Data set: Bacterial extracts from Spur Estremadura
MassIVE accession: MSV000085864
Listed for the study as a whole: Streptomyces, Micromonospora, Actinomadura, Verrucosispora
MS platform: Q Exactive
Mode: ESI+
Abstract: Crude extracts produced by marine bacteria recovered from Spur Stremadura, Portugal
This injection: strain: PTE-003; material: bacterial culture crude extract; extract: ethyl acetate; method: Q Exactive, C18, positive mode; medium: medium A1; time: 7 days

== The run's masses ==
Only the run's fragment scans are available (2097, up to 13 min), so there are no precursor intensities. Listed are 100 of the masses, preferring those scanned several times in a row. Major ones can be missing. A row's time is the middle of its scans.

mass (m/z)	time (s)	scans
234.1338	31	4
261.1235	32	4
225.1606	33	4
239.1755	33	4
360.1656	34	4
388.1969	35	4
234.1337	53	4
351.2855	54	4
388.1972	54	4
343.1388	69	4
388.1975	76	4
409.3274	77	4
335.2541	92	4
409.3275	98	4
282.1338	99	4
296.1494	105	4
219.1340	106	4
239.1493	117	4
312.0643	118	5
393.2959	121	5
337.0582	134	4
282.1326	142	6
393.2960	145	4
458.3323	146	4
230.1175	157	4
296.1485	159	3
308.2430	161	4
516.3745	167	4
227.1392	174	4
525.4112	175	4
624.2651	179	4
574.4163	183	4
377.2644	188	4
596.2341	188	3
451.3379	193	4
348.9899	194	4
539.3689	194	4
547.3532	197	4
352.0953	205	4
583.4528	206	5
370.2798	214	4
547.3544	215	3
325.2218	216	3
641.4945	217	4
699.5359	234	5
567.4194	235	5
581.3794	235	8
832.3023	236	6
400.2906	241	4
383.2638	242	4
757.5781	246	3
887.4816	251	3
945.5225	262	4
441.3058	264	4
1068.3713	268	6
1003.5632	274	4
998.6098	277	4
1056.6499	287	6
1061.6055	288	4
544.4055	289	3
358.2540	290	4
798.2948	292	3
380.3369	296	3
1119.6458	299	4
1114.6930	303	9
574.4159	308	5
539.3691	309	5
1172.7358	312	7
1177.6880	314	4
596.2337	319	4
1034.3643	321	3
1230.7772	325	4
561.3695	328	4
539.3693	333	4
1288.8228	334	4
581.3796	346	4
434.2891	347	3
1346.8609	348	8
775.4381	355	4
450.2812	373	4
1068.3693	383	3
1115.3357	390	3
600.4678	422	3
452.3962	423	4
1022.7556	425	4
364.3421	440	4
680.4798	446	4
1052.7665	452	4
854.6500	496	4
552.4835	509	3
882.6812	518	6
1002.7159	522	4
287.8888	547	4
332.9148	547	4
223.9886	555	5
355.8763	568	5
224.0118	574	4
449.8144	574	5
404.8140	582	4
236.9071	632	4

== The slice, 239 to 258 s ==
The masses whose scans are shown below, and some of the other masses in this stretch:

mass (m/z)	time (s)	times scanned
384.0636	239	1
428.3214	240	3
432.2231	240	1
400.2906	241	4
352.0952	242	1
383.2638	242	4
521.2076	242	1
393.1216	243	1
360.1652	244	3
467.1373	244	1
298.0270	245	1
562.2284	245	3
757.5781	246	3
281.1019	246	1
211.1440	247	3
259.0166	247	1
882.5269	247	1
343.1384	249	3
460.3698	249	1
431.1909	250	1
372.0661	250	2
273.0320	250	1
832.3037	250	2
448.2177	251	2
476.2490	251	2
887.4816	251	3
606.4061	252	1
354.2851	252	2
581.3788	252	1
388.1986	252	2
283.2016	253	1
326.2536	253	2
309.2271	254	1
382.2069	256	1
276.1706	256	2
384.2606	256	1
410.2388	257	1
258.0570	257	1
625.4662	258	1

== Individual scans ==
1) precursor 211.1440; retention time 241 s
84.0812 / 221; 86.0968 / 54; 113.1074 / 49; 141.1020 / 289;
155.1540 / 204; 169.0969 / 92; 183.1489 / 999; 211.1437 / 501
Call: Likely formula C11H18N2O2 ([M+H]+, ion C11H19N2O2+). Estimated probability 0.95. Likely class: Carboxylic acids and derivatives.
Fragment ions:
84.0812 C5H10N+
86.0968 C5H12N+
113.1074 C6H13N2+
141.1020 C7H13N2O+
155.1540 C9H19N2+
169.0969 C8H13N2O2+
183.1489 C10H19N2O+
211.1437 precursor
Structure candidates for C11H18N2O2 [M+H]+, most likely first:
3-(2-methylpropylidene)-6-propan-2-ylpiperazine-2,5-dione, CC(C)C=C1NC(=O)C(C(C)C)NC1=O (0.40)
Cyclo(proline-leucine), CC(C)CC1NC(=O)C2CCCN2C1=O (0.08)
1-(2-methylcyclopropyl)-3-propan-2-ylpiperazine-2,5-dione, CC(C)C1NC(=O)CN(C2CC2C)C1=O (0.04)
not listed (0.48)

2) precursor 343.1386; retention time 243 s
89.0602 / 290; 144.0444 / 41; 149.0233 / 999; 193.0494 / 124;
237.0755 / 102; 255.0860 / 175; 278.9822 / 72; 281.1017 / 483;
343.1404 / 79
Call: Likely formula C16H22O8 ([M+H]+, ion C16H23O8+). Estimated probability 0.94. Likely class: Benzene and substituted derivatives.
Fragment ions:
89.0602 C4H9O2+
149.0233 C8H5O3+
193.0494 C10H9O4+
237.0755 C12H13O5+
255.0860 C12H15O6+
281.1017 C14H17O6+
343.1404 precursor
Structure candidates for C16H22O8 [M+H]+, most likely first:
bis[2-(2-hydroxyethoxy)ethyl] benzene-1,3-dicarboxylate, O=C(OCCOCCO)c1cccc(C(=O)OCCOCCO)c1 (0.11)
bis[2-(2-hydroxyethoxy)ethyl] benzene-1,4-dicarboxylate, O=C(OCCOCCO)c1ccc(C(=O)OCCOCCO)cc1 (0.10)
not listed (0.79)

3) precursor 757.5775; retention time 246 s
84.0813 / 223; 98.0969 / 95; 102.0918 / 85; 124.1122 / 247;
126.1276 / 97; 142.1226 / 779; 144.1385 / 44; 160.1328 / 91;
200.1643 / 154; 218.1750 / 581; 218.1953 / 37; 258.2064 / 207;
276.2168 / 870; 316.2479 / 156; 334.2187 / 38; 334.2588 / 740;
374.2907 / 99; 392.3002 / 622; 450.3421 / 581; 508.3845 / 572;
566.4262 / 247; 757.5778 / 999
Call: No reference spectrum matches. Formula: undetermined. Small ions: 126.1276 C8H16N+, 124.1122 C8H14N+, 102.0918 C5H12NO+, 98.0969 C6H12N+, 84.0813 C5H10N+.

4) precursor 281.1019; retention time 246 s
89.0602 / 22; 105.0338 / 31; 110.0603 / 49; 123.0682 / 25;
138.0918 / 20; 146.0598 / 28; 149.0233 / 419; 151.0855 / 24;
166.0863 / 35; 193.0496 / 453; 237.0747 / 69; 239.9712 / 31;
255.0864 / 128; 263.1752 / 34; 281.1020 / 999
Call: Likely formula C14H16O6 ([M+H]+, ion C14H17O6+). Estimated probability 0.70.
Fragment ions:
89.0602 C4H9O2+
105.0338 C7H5O+
149.0233 C8H5O3+
193.0496 C10H9O4+
237.0747 C12H13O5+
255.0864 C12H15O6+
281.1020 precursor
Structure candidates for C14H16O6 [M+H]+, most likely first:
O=C1OCCOCCOCCOC(=O)c2cccc1c2 (0.14)
O=C1OCCOCCOCCOC(=O)c2ccc1cc2 (0.06)
not listed (0.80)

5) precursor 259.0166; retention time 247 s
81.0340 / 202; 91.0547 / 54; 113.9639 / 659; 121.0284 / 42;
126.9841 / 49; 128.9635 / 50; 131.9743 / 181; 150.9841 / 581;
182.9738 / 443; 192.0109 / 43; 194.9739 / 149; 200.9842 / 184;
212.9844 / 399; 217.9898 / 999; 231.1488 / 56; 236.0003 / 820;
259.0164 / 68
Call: Likely inorganic or metal-containing ion. Estimated probability 0.80.

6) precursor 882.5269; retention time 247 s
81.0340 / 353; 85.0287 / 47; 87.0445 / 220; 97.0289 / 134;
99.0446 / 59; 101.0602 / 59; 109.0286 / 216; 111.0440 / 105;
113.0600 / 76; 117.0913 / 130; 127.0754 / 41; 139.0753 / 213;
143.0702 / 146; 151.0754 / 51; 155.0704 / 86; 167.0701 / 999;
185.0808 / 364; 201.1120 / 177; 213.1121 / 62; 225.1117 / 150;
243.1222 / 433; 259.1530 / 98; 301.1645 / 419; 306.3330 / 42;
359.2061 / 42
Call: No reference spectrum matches. Formula: undetermined. Small ions: 101.0602 C5H9O2+, 99.0446 C5H7O2+, 97.0289 C5H5O2+, 87.0445 C4H7O2+, 81.0340 C5H5O+.

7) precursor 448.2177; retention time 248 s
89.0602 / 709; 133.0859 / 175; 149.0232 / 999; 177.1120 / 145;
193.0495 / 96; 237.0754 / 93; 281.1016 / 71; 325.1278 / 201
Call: Likely formula C20H30O10 ([M+NH4]+, ion C20H34NO10+). Estimated probability 0.99. Likely class: Benzene and substituted derivatives.
Fragment ions:
89.0602 C4H9O2+
133.0859 C6H13O3+
149.0232 C8H5O3+
177.1120 C8H17O4+
193.0495 C10H9O4+
237.0754 C12H13O5+
Structure candidates for C20H30O10 [M+NH4]+, most likely first:
O=C(OCCOCCOCCO)c1ccccc1C(=O)OCCOCCOCCO (0.43)
O=C(OCCOCCOCCO)c1ccc(C(=O)OCCOCCOCCO)cc1 (0.06)
O=C(OCCOCCO)c1ccccc1C(=O)OCCOCCOCCOCCO (in silico) (0.05)
not listed (0.46)

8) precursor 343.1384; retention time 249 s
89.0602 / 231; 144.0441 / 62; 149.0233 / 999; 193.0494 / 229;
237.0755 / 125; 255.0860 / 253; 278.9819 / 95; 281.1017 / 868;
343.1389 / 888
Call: Likely formula C16H22O8 ([M+H]+, ion C16H23O8+). Estimated probability 0.96. Likely class: Benzene and substituted derivatives.
Fragment ions:
89.0602 C4H9O2+
149.0233 C8H5O3+
193.0494 C10H9O4+
237.0755 C12H13O5+
255.0860 C12H15O6+
281.1017 C14H17O6+
343.1389 precursor
Structure candidates for C16H22O8 [M+H]+, most likely first:
bis[2-(2-hydroxyethoxy)ethyl] benzene-1,3-dicarboxylate, O=C(OCCOCCO)c1cccc(C(=O)OCCOCCO)c1 (0.11)
bis[2-(2-hydroxyethoxy)ethyl] benzene-1,4-dicarboxylate, O=C(OCCOCCO)c1ccc(C(=O)OCCOCCO)cc1 (0.10)
not listed (0.79)

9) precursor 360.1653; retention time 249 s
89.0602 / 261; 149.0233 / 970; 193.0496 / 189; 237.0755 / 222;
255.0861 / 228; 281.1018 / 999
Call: Tentatively bis[2-(2-hydroxyethoxy)ethyl] benzene-1,3-dicarboxylate, O=C(OCCOCCO)c1cccc(C(=O)OCCOCCO)c1 or a related isomer (C16H22O8, [M+NH4]+). Estimated probability 0.51. Likely class: Benzene and substituted derivatives.
Fragment ions:
89.0602 C4H9O2+
149.0233 C8H5O3+
193.0496 C10H9O4+
255.0861 C12H15O6+
281.1018 C14H17O6+

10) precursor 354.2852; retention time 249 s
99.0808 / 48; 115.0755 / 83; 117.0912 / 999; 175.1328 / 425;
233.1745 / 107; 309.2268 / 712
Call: Likely formula C17H36O6 ([M+NH4]+, ion C17H40NO6+). Estimated probability 0.98. Likely class: Organooxygen compounds.
Fragment ions:
99.0808 C6H11O+
115.0755 C6H11O2+
117.0912 C6H13O2+
175.1328 C9H19O3+
309.2268 C15H33O6+
Structure candidates for C17H36O6 [M+NH4]+, most likely first:
CCOCC(C)OCC(C)OCC(C)OCC(C)OCC(C)O (0.43)
CCOC(C)COC(C)COC(C)COC(C)COC(C)CO (0.11)
CCOCCCOCCCOCCCOCCCOCCCO (in silico) (0.03)
not listed (0.43)

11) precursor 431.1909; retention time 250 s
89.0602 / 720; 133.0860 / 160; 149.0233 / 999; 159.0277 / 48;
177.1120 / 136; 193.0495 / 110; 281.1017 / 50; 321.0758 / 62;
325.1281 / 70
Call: Appears at about the same time as scan 7, and together they fit one molecule, C20H30O10, as [M+NH4]+ there and [M+H]+ here. So this ion is probably C20H31O10+.
Fragment ions:
89.0602 C4H9O2+
133.0860 C6H13O3+
149.0233 C8H5O3+
177.1120 C8H17O4+
193.0495 C10H9O4+
281.1017 C14H17O6+
325.1281 C16H21O7+
Structure candidates for C20H30O10 [M+H]+, most likely first:
O=C(OCCOCCOCCO)c1ccccc1C(=O)OCCOCCOCCO (0.45)
O=C(OCCOCCO)c1ccccc1C(=O)OCCOCCOCCOCCO (in silico) (0.05)
not listed (0.50)

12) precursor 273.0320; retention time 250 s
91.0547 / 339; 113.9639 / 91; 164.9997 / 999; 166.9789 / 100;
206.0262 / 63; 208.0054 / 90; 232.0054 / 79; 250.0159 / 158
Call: Likely iron adduct ion: FeC12H13N2O2+. Estimated probability 0.80.

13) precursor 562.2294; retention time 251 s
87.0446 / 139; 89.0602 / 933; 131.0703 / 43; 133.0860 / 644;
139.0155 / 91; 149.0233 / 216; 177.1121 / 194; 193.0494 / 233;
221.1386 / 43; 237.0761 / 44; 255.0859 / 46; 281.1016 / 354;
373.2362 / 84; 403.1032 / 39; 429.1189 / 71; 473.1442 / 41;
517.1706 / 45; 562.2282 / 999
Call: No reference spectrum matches. Tentative formulas, best first: C28H36NO11+, score 0.25. Small ions: 89.0602 C4H9O2+, 87.0446 C4H7O2+.

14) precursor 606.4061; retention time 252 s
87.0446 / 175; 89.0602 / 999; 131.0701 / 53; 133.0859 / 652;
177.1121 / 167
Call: Likely formula C27H56O13 ([M+NH4]+, ion C27H60NO13+). Estimated probability 0.99. Likely class: Organooxygen compounds.
Fragment ions:
87.0446 C4H7O2+
89.0602 C4H9O2+
131.0701 C6H11O3+
133.0859 C6H13O3+
177.1121 C8H17O4+

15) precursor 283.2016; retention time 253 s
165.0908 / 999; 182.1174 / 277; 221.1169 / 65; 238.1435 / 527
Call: Likely formula C15H23NO3 ([M+NH4]+, ion C15H27N2O3+). Estimated probability 0.85. Likely class: Benzene and substituted derivatives.
Fragment ions:
165.0908 C10H13O2+
182.1174 C10H16NO2+
238.1435 C13H20NO3+
Structure candidates for C15H23NO3 [M+NH4]+, most likely first:
N-[2-(3,4-dimethoxyphenyl)ethyl]pentanamide, CCCCC(=O)NCCc1ccc(OC)c(OC)c1 (0.34)
N-[2-(3,4-dimethoxyphenyl)ethyl]-3-methylbutanamide, COc1ccc(CCNC(=O)CC(C)C)cc1OC (0.06)
not listed (0.60)

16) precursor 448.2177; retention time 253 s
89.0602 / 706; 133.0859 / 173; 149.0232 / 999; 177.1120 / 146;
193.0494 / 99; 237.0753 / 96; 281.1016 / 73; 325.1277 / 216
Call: Likely formula C20H30O10 ([M+NH4]+, ion C20H34NO10+). Estimated probability 0.99. Likely class: Benzene and substituted derivatives.
Fragment ions:
89.0602 C4H9O2+
133.0859 C6H13O3+
149.0232 C8H5O3+
177.1120 C8H17O4+
193.0494 C10H9O4+
237.0753 C12H13O5+
Structure candidates for C20H30O10 [M+NH4]+, most likely first:
O=C(OCCOCCOCCO)c1ccccc1C(=O)OCCOCCOCCO (0.43)
O=C(OCCOCCOCCO)c1ccc(C(=O)OCCOCCOCCO)cc1 (0.06)
O=C(OCCOCCO)c1ccccc1C(=O)OCCOCCOCCOCCO (in silico) (0.05)
not listed (0.46)

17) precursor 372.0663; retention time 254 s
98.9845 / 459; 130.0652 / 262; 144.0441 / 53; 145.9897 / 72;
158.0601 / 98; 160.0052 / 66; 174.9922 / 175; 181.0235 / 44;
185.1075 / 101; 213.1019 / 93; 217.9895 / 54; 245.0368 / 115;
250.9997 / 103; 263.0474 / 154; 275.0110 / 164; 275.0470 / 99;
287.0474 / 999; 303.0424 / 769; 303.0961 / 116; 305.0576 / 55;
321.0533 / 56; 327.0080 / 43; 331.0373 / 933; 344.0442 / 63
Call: Likely metal adduct ion. Estimated probability 0.53.

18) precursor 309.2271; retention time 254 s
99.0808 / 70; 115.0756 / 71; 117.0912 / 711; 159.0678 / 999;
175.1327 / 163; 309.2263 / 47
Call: Likely formula C15H32O6 ([M+H]+, ion C15H33O6+).

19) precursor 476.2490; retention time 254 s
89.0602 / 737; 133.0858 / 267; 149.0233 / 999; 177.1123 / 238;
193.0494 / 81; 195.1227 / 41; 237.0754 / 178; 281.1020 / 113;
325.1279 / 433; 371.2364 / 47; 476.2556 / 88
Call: Likely formula C22H34O10 ([M+NH4]+, ion C22H38NO10+). Estimated probability 0.85.
Fragment ions:
89.0602 C4H9O2+
133.0858 C6H13O3+
149.0233 C8H5O3+
177.1123 C8H17O4+
193.0494 C10H9O4+
195.1227 C8H19O5+
237.0754 C12H13O5+
Structure candidates for C22H34O10 [M+NH4]+, most likely first:
CCOCCOCCOCCOC(=O)c1ccccc1C(=O)OCCOCCOCCO (in silico) (0.07)
CCOCCOCCOC(=O)c1ccccc1C(=O)OCCOCCOCCOCCO (in silico) (0.05)
not listed (0.88)

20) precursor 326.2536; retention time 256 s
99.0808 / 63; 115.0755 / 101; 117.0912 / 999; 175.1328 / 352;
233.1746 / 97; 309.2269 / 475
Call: Appears at about the same time as scan 18, and together they fit one molecule, C15H32O6, as [M+H]+ there and [M+NH4]+ here. Tentatively PPG (5), CC(O)COC(C)COC(C)COC(C)COC(C)CO or a related isomer (C15H32O6, [M+NH4]+). Estimated probability 0.57. Likely class: Organooxygen compounds.
Fragment ions:
99.0808 C6H11O+
115.0755 C6H11O2+
117.0912 C6H13O2+
175.1328 C9H19O3+
233.1746 C12H25O4+
309.2269 C15H33O6+
Structure candidates for C15H32O6 [M+NH4]+, most likely first:
PPG (5), CC(O)COC(C)COC(C)COC(C)COC(C)CO (0.33)
OCCCOCCCOCCCOCCCOCCCO (0.22)
CC(O)COCC(C)OCC(C)OCC(C)OCC(C)O (in silico) (0.06)
CC(O)COC(C)COCC(C)OCC(C)OCC(C)O (0.04)
CC(O)COCC(C)OC(C)COCC(C)OC(C)CO (0.03)
not listed (0.32)

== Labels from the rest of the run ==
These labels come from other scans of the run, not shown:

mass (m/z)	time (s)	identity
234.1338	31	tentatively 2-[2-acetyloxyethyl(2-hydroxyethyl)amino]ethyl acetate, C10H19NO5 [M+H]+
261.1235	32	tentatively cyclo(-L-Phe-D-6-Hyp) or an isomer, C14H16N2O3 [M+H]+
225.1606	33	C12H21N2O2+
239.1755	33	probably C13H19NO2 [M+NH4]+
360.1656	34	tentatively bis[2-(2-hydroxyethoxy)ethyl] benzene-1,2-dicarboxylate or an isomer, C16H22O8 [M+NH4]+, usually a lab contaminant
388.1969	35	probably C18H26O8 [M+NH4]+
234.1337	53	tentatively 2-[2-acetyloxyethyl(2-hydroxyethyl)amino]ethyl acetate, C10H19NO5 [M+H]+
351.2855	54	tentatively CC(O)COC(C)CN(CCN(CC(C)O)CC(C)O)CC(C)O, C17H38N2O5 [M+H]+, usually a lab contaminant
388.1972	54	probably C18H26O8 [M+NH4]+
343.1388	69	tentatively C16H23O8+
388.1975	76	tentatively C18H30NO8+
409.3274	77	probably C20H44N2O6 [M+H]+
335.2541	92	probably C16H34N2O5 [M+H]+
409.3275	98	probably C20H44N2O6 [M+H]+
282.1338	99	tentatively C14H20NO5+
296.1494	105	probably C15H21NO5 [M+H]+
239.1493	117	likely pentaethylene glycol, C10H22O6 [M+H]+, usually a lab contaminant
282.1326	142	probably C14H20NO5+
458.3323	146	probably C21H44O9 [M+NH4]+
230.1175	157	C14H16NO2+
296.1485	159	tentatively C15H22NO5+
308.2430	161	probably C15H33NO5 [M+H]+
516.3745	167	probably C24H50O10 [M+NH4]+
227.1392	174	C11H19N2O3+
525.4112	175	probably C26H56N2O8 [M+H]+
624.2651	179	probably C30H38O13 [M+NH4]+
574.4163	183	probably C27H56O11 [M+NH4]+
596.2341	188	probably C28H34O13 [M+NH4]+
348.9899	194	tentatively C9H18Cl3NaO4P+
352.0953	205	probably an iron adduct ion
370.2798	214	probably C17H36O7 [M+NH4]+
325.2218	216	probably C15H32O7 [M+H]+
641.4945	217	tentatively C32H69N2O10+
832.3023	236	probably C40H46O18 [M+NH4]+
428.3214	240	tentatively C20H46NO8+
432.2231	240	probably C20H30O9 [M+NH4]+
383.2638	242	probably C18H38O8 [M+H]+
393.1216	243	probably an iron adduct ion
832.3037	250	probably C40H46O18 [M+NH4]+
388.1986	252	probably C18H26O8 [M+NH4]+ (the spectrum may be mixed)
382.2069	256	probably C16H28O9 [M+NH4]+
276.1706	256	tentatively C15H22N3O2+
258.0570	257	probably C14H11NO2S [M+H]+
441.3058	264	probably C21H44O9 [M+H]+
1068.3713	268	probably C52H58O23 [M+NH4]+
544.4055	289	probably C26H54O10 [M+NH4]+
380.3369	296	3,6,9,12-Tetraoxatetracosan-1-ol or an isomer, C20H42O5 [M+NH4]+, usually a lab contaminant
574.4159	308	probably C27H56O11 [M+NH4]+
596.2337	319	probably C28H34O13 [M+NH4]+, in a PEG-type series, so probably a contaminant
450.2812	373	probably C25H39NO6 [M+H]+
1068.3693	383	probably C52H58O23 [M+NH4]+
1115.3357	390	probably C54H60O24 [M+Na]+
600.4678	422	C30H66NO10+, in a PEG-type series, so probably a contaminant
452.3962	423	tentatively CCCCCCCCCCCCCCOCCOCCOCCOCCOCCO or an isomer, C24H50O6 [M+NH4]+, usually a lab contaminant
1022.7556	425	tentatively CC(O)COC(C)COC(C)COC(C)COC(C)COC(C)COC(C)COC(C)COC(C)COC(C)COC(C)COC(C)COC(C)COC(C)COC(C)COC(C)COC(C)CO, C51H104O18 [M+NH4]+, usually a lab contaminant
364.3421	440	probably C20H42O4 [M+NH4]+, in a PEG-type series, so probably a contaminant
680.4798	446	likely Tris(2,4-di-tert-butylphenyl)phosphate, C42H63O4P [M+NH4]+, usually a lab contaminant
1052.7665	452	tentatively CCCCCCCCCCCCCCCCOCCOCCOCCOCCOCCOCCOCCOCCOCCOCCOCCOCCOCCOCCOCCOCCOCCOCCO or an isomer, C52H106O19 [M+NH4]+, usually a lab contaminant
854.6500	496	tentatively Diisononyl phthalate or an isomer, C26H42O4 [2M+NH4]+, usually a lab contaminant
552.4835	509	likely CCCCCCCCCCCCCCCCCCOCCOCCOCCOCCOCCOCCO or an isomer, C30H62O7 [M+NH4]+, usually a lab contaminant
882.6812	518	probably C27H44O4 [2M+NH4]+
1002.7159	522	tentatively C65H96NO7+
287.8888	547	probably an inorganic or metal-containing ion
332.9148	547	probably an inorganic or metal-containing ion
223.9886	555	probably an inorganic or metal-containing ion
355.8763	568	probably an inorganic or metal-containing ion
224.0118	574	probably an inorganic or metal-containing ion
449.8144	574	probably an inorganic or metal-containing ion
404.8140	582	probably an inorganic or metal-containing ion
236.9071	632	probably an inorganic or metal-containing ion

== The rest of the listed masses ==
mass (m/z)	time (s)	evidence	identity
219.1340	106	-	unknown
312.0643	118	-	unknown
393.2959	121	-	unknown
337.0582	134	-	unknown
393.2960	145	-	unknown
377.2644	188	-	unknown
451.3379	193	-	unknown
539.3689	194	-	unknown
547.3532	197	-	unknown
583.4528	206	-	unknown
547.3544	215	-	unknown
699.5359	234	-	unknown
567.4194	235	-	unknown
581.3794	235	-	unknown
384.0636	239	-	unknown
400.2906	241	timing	probably [M+NH4]+ of the molecule that gives 383.2638 (C18H38O8)
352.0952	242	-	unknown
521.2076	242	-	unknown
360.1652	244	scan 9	tentatively bis[2-(2-hydroxyethoxy)ethyl] benzene-1,3-dicarboxylate or an isomer, C16H22O8 [M+NH4]+, usually a lab contaminant
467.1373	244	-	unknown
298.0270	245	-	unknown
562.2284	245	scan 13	unknown
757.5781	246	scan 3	unknown
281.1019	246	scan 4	probably C14H16O6 [M+H]+
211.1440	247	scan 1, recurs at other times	probably C11H18N2O2 [M+H]+ (perhaps background, or a peak's tail)
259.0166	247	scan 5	probably an inorganic or metal-containing ion
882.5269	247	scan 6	unknown
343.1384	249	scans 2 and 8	probably C16H22O8 [M+H]+
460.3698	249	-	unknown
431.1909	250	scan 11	probably C20H30O10 [M+H]+
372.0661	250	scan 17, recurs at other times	probably a metal adduct ion (perhaps background, or a peak's tail)
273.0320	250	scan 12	probably an iron adduct ion
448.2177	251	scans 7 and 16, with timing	probably [M+NH4]+ of the molecule that gives 431.1909 (C20H30O10)
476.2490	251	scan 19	probably C22H34O10 [M+NH4]+
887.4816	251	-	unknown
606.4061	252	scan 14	probably C27H56O13 [M+NH4]+
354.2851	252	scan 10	probably C17H36O6 [M+NH4]+
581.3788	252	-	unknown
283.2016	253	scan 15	probably C15H23NO3 [M+NH4]+
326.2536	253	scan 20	tentatively PPG (5) or an isomer, C15H32O6 [M+NH4]+, usually a lab contaminant
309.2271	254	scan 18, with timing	probably [M+H]+ of the molecule that gives 326.2536 (tentatively PPG (5) or an isomer), usually a lab contaminant
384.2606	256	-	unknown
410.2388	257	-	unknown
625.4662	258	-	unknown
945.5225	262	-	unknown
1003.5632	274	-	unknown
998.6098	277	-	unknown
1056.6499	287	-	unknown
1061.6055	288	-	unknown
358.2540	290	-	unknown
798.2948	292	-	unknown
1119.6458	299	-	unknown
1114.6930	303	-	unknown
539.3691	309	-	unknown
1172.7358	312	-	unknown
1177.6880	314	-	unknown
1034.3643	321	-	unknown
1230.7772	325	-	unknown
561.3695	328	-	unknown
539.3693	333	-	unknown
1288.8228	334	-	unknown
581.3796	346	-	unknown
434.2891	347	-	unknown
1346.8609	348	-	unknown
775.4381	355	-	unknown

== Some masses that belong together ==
- At 242 s, 2 masses probably come from one molecule, C18H38O8: 383.2638 [M+H]+ and 400.2906 [M+NH4]+.
- At 250 s, 2 masses probably come from one molecule, C20H30O10: 431.1909 [M+H]+ and 448.2177 [M+NH4]+.
- At 253 s, 2 masses probably come from one molecule, tentatively PPG (5) or an isomer (C15H32O6), usually a lab contaminant: 326.2536 [M+NH4]+ and 309.2271 [M+H]+.